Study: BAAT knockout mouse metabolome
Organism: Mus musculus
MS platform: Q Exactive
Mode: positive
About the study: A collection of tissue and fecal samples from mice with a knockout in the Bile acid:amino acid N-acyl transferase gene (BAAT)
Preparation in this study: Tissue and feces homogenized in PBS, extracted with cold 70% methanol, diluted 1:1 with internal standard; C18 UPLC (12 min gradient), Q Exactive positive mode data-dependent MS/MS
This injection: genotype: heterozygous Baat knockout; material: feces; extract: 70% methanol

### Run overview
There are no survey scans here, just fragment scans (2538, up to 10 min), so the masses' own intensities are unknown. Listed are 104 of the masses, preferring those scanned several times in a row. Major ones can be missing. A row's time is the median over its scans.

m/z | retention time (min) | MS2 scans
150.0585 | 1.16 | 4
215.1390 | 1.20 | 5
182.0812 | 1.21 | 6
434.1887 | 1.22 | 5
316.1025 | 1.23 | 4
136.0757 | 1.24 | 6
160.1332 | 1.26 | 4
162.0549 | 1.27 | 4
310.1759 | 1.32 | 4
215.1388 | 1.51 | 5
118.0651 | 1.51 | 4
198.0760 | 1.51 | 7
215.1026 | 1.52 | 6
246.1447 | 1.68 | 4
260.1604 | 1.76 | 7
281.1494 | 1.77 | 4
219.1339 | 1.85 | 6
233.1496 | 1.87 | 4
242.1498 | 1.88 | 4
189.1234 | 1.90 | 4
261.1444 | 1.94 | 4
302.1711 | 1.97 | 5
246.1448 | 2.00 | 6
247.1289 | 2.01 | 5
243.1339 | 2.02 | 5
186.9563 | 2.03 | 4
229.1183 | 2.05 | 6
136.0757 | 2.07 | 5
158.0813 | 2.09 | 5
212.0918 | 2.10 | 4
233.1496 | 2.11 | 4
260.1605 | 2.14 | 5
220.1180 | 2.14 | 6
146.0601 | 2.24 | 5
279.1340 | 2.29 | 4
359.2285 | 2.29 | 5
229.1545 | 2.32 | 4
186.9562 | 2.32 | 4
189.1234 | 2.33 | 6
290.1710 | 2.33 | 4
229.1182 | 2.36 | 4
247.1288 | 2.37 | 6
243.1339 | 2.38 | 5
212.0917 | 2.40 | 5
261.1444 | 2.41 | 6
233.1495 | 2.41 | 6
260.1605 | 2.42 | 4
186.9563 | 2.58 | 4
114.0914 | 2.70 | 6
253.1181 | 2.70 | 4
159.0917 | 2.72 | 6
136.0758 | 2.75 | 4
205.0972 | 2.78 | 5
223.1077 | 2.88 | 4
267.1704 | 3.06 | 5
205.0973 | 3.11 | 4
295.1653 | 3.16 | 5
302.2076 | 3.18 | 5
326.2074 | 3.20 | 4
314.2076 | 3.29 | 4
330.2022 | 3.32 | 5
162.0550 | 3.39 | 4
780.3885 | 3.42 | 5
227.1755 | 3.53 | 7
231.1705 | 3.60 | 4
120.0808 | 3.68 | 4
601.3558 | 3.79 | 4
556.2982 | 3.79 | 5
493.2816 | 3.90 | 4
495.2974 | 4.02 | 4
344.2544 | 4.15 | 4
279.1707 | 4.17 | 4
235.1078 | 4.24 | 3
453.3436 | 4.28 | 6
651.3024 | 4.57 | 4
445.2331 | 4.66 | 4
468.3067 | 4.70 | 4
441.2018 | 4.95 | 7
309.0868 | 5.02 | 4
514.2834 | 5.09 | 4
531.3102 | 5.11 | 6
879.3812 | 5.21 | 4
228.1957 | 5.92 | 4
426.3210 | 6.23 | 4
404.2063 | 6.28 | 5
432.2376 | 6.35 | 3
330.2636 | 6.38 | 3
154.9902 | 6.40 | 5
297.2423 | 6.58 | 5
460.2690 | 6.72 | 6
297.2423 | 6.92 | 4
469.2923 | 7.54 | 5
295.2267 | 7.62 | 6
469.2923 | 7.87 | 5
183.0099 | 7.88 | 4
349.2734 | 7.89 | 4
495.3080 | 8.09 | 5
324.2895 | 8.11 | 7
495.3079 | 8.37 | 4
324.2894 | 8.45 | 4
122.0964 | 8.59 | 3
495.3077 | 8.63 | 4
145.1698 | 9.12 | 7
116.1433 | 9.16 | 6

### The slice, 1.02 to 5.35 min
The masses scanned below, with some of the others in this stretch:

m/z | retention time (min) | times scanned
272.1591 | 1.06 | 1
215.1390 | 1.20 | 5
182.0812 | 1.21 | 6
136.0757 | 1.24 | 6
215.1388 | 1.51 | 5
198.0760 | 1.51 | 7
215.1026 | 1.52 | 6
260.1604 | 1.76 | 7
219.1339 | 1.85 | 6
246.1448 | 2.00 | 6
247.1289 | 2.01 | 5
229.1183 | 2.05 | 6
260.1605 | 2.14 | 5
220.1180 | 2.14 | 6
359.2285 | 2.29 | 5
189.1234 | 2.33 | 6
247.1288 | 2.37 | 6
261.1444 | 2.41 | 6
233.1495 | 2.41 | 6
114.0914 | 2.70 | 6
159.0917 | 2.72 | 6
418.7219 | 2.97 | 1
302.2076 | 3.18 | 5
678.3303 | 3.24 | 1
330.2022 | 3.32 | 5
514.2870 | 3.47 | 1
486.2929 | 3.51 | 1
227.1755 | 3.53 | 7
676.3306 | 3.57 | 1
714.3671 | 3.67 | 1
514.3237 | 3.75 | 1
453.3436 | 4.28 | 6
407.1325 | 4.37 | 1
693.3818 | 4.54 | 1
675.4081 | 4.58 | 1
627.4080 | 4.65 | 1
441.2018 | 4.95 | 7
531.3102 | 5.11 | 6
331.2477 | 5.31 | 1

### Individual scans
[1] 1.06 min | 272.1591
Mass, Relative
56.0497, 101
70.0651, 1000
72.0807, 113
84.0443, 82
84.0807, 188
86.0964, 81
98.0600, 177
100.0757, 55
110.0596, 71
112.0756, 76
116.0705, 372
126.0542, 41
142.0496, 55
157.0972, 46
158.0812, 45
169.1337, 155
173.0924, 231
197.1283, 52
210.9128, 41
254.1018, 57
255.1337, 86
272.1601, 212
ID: Fragments with one fitting formula: 173.0924 C7H13N2O3+, 169.1337 C9H17N2O+, 142.0496 C6H8NO3+, 116.0705 C5H10NO2+, 112.0756 C6H10NO+, 110.0596 C6H8NO+, 100.0757 C5H10NO+, 98.0600 C5H8NO+, 86.0964 C5H12N+, 84.0807 C5H10N+, 84.0443 C4H6NO+, 72.0807 C4H10N+, 70.0651 C4H8N+, 56.0497 C3H6N+. Commonly read as 84.0807 (lysine or pipecolate immonium), 70.0651 (proline immonium), though other structures fit.

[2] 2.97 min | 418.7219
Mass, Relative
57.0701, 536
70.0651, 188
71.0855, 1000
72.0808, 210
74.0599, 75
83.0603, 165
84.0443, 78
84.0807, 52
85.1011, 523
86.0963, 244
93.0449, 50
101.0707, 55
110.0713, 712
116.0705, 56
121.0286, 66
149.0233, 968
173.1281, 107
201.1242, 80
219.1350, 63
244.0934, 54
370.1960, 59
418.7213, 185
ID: Fragments with one fitting formula: 173.1281 C8H17N2O2+, 116.0705 C5H10NO2+, 110.0713 C5H8N3+, 101.0707 C4H9N2O+, 93.0449 C5H5N2+, 86.0963 C5H12N+, 85.1011 C6H13+, 84.0807 C5H10N+, 84.0443 C4H6NO+, 83.0603 C4H7N2+, 74.0599 C3H8NO+, 72.0808 C4H10N+, 71.0855 C5H11+, 70.0651 C4H8N+, 57.0701 C4H9+. Commonly read as 110.0713 (histidine immonium), 86.0963 (leucine or isoleucine immonium), 70.0651 (proline immonium), though other structures fit.

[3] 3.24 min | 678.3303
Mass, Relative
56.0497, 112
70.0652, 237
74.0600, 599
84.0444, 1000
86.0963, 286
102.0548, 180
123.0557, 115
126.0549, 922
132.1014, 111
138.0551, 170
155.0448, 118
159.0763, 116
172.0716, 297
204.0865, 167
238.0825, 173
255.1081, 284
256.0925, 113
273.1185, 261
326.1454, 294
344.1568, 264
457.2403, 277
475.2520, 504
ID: Neutral losses: C8H13NO5 to 475.2520. Fragments with one fitting formula: 172.0716 C6H10N3O3+, 159.0763 C6H11N2O3+, 155.0448 C6H7N2O3+, 138.0551 C7H8NO2+, 132.1014 C6H14NO2+, 126.0549 C6H8NO2+, 123.0557 C6H7N2O+, 102.0548 C4H8NO2+, 86.0963 C5H12N+, 84.0444 C4H6NO+, 74.0600 C3H8NO+, 70.0652 C4H8N+, 56.0497 C3H6N+. Commonly read as 86.0963 (leucine or isoleucine immonium), 84.0444 (glutamate or glutamine fragment), 70.0652 (proline immonium), though other structures fit.

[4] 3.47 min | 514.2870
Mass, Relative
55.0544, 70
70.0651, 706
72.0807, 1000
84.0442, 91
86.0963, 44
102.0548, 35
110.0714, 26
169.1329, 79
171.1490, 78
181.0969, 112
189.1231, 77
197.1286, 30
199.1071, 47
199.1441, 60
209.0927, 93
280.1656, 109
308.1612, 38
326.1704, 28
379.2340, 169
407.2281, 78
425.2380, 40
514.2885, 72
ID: Likely formula C23H39N5O8 ([M+H]+, ion C23H40N5O8+). This scan alone may not settle the call.
Annotated peaks: 55.0544 = C4H7+ | 70.0651 = C4H8N+ | 72.0807 = C4H10N+ | 84.0442 = C4H6NO+ | 86.0963 = C5H12N+ | 169.1329 = C9H17N2O+ | 171.1490 = C9H19N2O+ | 181.0969 = C9H13N2O2+ | 189.1231 = C8H17N2O3+ | 199.1071 = C9H15N2O3+ | 199.1441 = C10H19N2O2+ | 209.0927 = C10H13N2O3+ | 280.1656 = C14H22N3O3+ | 379.2340 = C19H31N4O4+ | 407.2281 = C20H31N4O5+ | 425.2380 = C20H33N4O6+ (C3H7NO2 lost) | 514.2885 = C23H40N5O8+ precursor
Candidates for C23H39N5O8 [M+H]+, with the chance of each: CC(C)C(N)C(=O)N1CCCC1C(=O)NC(C(=O)N1CCCC1C(=O)NC(C(=O)O)C(C)O)C(C)O (in silico) (0.17) | something else (0.83)

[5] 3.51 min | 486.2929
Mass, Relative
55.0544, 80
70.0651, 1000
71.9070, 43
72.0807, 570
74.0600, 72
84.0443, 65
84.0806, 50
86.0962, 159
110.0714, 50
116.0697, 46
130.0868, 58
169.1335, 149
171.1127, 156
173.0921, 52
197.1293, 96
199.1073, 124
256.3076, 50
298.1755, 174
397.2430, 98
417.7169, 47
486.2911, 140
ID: Ion formula probably C22H40N5O7+. This ion alone may not settle the call.
Annotated peaks: 55.0544 = C4H7+ | 70.0651 = C4H8N+ | 72.0807 = C4H10N+ | 74.0600 = C3H8NO+ | 84.0443 = C4H6NO+ | 84.0806 = C5H10N+ | 86.0962 = C5H12N+ | 110.0714 = C5H8N3+ | 116.0697 = C5H10NO2+ | 130.0868 = C6H12NO2+ | 169.1335 = C9H17N2O+ | 171.1127 = C8H15N2O2+ | 173.0921 = C7H13N2O3+ | 197.1293 = C10H17N2O2+ | 199.1073 = C9H15N2O3+ | 298.1755 = C14H24N3O4+ | 397.2430 = C19H33N4O5+ (C3H7NO2 lost) | 486.2911 = C22H40N5O7+ precursor

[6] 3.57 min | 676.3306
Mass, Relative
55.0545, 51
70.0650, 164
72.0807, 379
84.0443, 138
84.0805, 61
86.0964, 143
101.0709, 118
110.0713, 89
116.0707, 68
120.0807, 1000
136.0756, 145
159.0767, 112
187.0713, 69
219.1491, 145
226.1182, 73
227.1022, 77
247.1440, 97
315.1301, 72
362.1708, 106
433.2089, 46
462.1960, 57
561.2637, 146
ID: Ion formula probably C31H46N7O10+.
Annotated peaks: 55.0545 = C4H7+ | 70.0650 = C4H8N+ | 72.0807 = C4H10N+ | 84.0443 = C4H6NO+ | 84.0805 = C5H10N+ | 86.0964 = C5H12N+ | 101.0709 = C4H9N2O+ | 110.0713 = C5H8N3+ | 116.0707 = C5H10NO2+ | 120.0807 = C8H10N+ | 136.0756 = C8H10NO+ | 159.0767 = C6H11N2O3+ | 187.0713 = C7H11N2O4+ | 219.1491 = C13H19N2O+ | 226.1182 = C10H16N3O3+ | 227.1022 = C10H15N2O4+ | 247.1440 = C14H19N2O2+ | 315.1301 = C12H19N4O6+ | 362.1708 = C18H24N3O5+ | 433.2089 = C21H29N4O6+

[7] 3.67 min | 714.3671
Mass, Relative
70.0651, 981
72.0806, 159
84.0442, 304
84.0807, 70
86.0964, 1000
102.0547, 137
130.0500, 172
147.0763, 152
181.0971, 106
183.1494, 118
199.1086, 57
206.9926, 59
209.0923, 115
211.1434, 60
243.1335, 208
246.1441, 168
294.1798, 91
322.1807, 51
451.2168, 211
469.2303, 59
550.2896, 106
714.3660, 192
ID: Likely formula C31H51N7O12 ([M+H]+, ion C31H52N7O12+). Likely class: Polypeptides.
Annotated peaks: 70.0651 = C4H8N+ | 72.0806 = C4H10N+ | 84.0442 = C4H6NO+ | 84.0807 = C5H10N+ | 86.0964 = C5H12N+ | 102.0547 = C4H8NO2+ | 130.0500 = C5H8NO3+ | 147.0763 = C5H11N2O3+ | 181.0971 = C9H13N2O2+ | 183.1494 = C10H19N2O+ | 199.1086 = C9H15N2O3+ | 209.0923 = C10H13N2O3+ | 211.1434 = C11H19N2O2+ | 243.1335 = C11H19N2O4+ | 246.1441 = C10H20N3O4+ | 322.1807 = C21H24NO2+ | 451.2168 = C20H35O11+ | 714.3660 = C31H52N7O12+ precursor

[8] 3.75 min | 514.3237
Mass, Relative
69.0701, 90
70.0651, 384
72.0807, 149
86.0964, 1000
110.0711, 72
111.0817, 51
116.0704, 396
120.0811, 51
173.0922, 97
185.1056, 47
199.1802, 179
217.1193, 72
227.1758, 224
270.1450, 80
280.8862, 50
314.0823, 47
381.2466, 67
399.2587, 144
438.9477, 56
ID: Likely formula C24H43N5O7 ([M+H]+, ion C24H44N5O7+).
Annotated peaks: 69.0701 = C5H9+ | 70.0651 = C4H8N+ | 72.0807 = C4H10N+ | 86.0964 = C5H12N+ | 110.0711 = C5H8N3+ | 116.0704 = C5H10NO2+ | 120.0811 = C8H10N+ | 173.0922 = C7H13N2O3+ | 199.1802 = C11H23N2O+ | 227.1758 = C12H23N2O2+ | 270.1450 = C12H20N3O4+ | 399.2587 = C19H35N4O5+
Candidates for C24H43N5O7 [M+H]+, with the chance of each: CCC(C)C(NC(=O)C(N)CC(C)C)C(=O)NC(C(=O)NC(C)C(=O)N1CCCC1C(=O)O)C(C)O (in silico) (0.08) | CCC(C)C(NC(=O)C(NC(=O)C(C)N)C(C)O)C(=O)NC(C(=O)N1CCCC1C(=O)O)C(C)CC (in silico) (0.03) | something else (0.89)

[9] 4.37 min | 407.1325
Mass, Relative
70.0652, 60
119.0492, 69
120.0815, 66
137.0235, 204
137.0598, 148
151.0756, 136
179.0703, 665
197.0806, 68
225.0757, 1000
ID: Ion formula probably C20H23O9+.
Annotated peaks: 119.0492 = C8H7O+ | 137.0235 = C7H5O3+ | 137.0598 = C8H9O2+ | 151.0756 = C9H11O2+ | 179.0703 = C10H11O3+ | 197.0806 = C10H13O4+ | 225.0757 = C11H13O5+

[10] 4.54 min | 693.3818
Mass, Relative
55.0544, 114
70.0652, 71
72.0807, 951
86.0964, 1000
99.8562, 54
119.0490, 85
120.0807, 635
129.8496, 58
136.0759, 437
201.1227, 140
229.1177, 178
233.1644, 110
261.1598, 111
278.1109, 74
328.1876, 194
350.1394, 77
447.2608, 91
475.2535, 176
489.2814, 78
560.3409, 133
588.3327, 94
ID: Fragments with one fitting formula: 136.0759 C8H10NO+, 120.0807 C8H10N+, 86.0964 C5H12N+, 72.0807 C4H10N+, 70.0652 C4H8N+, 55.0544 C4H7+. Commonly read as 136.0759 (tyrosine immonium), 120.0807 (phenylalanine immonium), 86.0964 (leucine or isoleucine immonium), though other structures fit.

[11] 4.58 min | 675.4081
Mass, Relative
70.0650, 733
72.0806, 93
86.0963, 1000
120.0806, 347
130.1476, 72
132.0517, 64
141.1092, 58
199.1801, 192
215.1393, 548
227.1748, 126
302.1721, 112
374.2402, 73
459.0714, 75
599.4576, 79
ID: Ion formula probably C34H55N6O8+. This ion alone may not settle the call.
Annotated peaks: 70.0650 = C4H8N+ | 72.0806 = C4H10N+ | 86.0963 = C5H12N+ | 120.0806 = C8H10N+ | 199.1801 = C11H23N2O+ | 215.1393 = C10H19N2O3+ | 227.1748 = C12H23N2O2+ | 374.2402 = C16H32N5O5+

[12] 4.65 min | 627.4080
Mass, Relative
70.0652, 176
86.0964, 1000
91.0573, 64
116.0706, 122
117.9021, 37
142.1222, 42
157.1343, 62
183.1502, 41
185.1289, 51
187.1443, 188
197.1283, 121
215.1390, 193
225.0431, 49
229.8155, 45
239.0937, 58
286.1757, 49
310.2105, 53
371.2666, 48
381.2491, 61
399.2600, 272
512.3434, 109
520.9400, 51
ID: Ion formula probably C30H55N6O8+.
Annotated peaks: 70.0652 = C4H8N+ | 86.0964 = C5H12N+ | 116.0706 = C5H10NO2+ | 142.1222 = C8H16NO+ | 157.1343 = C8H17N2O+ | 185.1289 = C9H17N2O2+ | 187.1443 = C9H19N2O2+ | 197.1283 = C10H17N2O2+ | 215.1390 = C10H19N2O3+ | 286.1757 = C13H24N3O4+ | 399.2600 = C19H35N4O5+ | 512.3434 = C25H46N5O6+

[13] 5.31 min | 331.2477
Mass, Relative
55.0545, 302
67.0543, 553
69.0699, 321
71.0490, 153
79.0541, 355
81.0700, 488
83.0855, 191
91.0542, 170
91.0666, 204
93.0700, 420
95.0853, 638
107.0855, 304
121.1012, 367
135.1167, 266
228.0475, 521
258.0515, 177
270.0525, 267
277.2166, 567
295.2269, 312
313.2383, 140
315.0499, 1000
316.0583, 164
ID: Likely formula C18H34O5 ([M+H]+, ion C18H35O5+).
Annotated peaks: 55.0545 = C4H7+ | 67.0543 = C5H7+ | 69.0699 = C5H9+ | 71.0490 = C4H7O+ | 79.0541 = C6H7+ | 81.0700 = C6H9+ | 83.0855 = C6H11+ | 91.0542 = C7H7+ | 93.0700 = C7H9+ | 95.0853 = C7H11+ | 107.0855 = C8H11+ | 121.1012 = C9H13+ | 135.1167 = C10H15+ | 277.2166 = C18H29O2+ (3 H2O lost) | 295.2269 = C18H31O3+ (2 H2O lost)
Candidates for C18H34O5 [M+H]+, with the chance of each: 9-hydroxy-9-(4-hydroxy-5-pentyloxolan-2-yl)nonanoic acid, CCCCCC1OC(C(O)CCCCCCCC(=O)O)CC1O (0.06) | something else (0.94)

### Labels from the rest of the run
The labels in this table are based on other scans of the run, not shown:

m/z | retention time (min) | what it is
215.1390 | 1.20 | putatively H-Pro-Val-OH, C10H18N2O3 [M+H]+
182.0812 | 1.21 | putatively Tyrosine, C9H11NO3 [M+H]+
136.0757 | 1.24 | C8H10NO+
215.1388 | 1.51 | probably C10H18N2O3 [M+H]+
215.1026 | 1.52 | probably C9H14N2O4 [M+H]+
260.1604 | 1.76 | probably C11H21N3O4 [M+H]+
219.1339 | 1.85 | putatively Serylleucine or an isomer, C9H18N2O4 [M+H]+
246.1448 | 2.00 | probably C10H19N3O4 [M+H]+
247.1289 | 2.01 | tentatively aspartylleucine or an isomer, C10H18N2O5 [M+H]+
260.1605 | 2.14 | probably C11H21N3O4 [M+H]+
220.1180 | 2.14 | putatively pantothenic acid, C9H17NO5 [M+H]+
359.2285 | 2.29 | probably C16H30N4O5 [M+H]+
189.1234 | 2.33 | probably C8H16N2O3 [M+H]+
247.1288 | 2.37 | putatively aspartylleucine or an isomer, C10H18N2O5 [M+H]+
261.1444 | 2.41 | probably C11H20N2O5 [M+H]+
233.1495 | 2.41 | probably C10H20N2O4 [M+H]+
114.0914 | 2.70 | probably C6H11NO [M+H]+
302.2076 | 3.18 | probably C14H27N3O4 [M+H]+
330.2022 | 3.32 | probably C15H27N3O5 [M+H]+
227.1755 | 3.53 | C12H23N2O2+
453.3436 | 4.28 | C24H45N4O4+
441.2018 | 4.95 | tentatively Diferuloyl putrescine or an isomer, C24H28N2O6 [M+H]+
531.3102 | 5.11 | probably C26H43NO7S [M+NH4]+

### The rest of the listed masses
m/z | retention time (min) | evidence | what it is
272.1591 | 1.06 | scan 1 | not assigned
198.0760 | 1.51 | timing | probably [M+H-NH3]+ of the molecule that gives 215.1026 (C9H14N2O4)
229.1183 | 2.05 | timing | probably [M+H-NH3]+ of the molecule that gives 246.1448 (C10H19N3O4)
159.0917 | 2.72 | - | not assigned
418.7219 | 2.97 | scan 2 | not assigned
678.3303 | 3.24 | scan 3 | not assigned
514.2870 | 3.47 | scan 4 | probably C23H39N5O8 [M+H]+
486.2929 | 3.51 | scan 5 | tentatively C22H40N5O7+
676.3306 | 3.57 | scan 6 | tentatively C31H46N7O10+
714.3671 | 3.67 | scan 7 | probably C31H51N7O12 [M+H]+
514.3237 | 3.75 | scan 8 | probably C24H43N5O7 [M+H]+
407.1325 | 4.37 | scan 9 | tentatively C20H23O9+
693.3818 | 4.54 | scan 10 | not assigned
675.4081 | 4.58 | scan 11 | tentatively C34H55N6O8+
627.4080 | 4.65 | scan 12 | tentatively C30H55N6O8+
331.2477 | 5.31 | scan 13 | probably C18H34O5 [M+H]+

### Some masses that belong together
- At 1.52 min, 2 masses probably come from one molecule, C9H14N2O4: 215.1026 [M+H]+ and 198.0760 [M+H-NH3]+.
- At 2.00 min, 2 masses probably come from one molecule, C10H19N3O4: 246.1448 [M+H]+ and 229.1183 [M+H-NH3]+.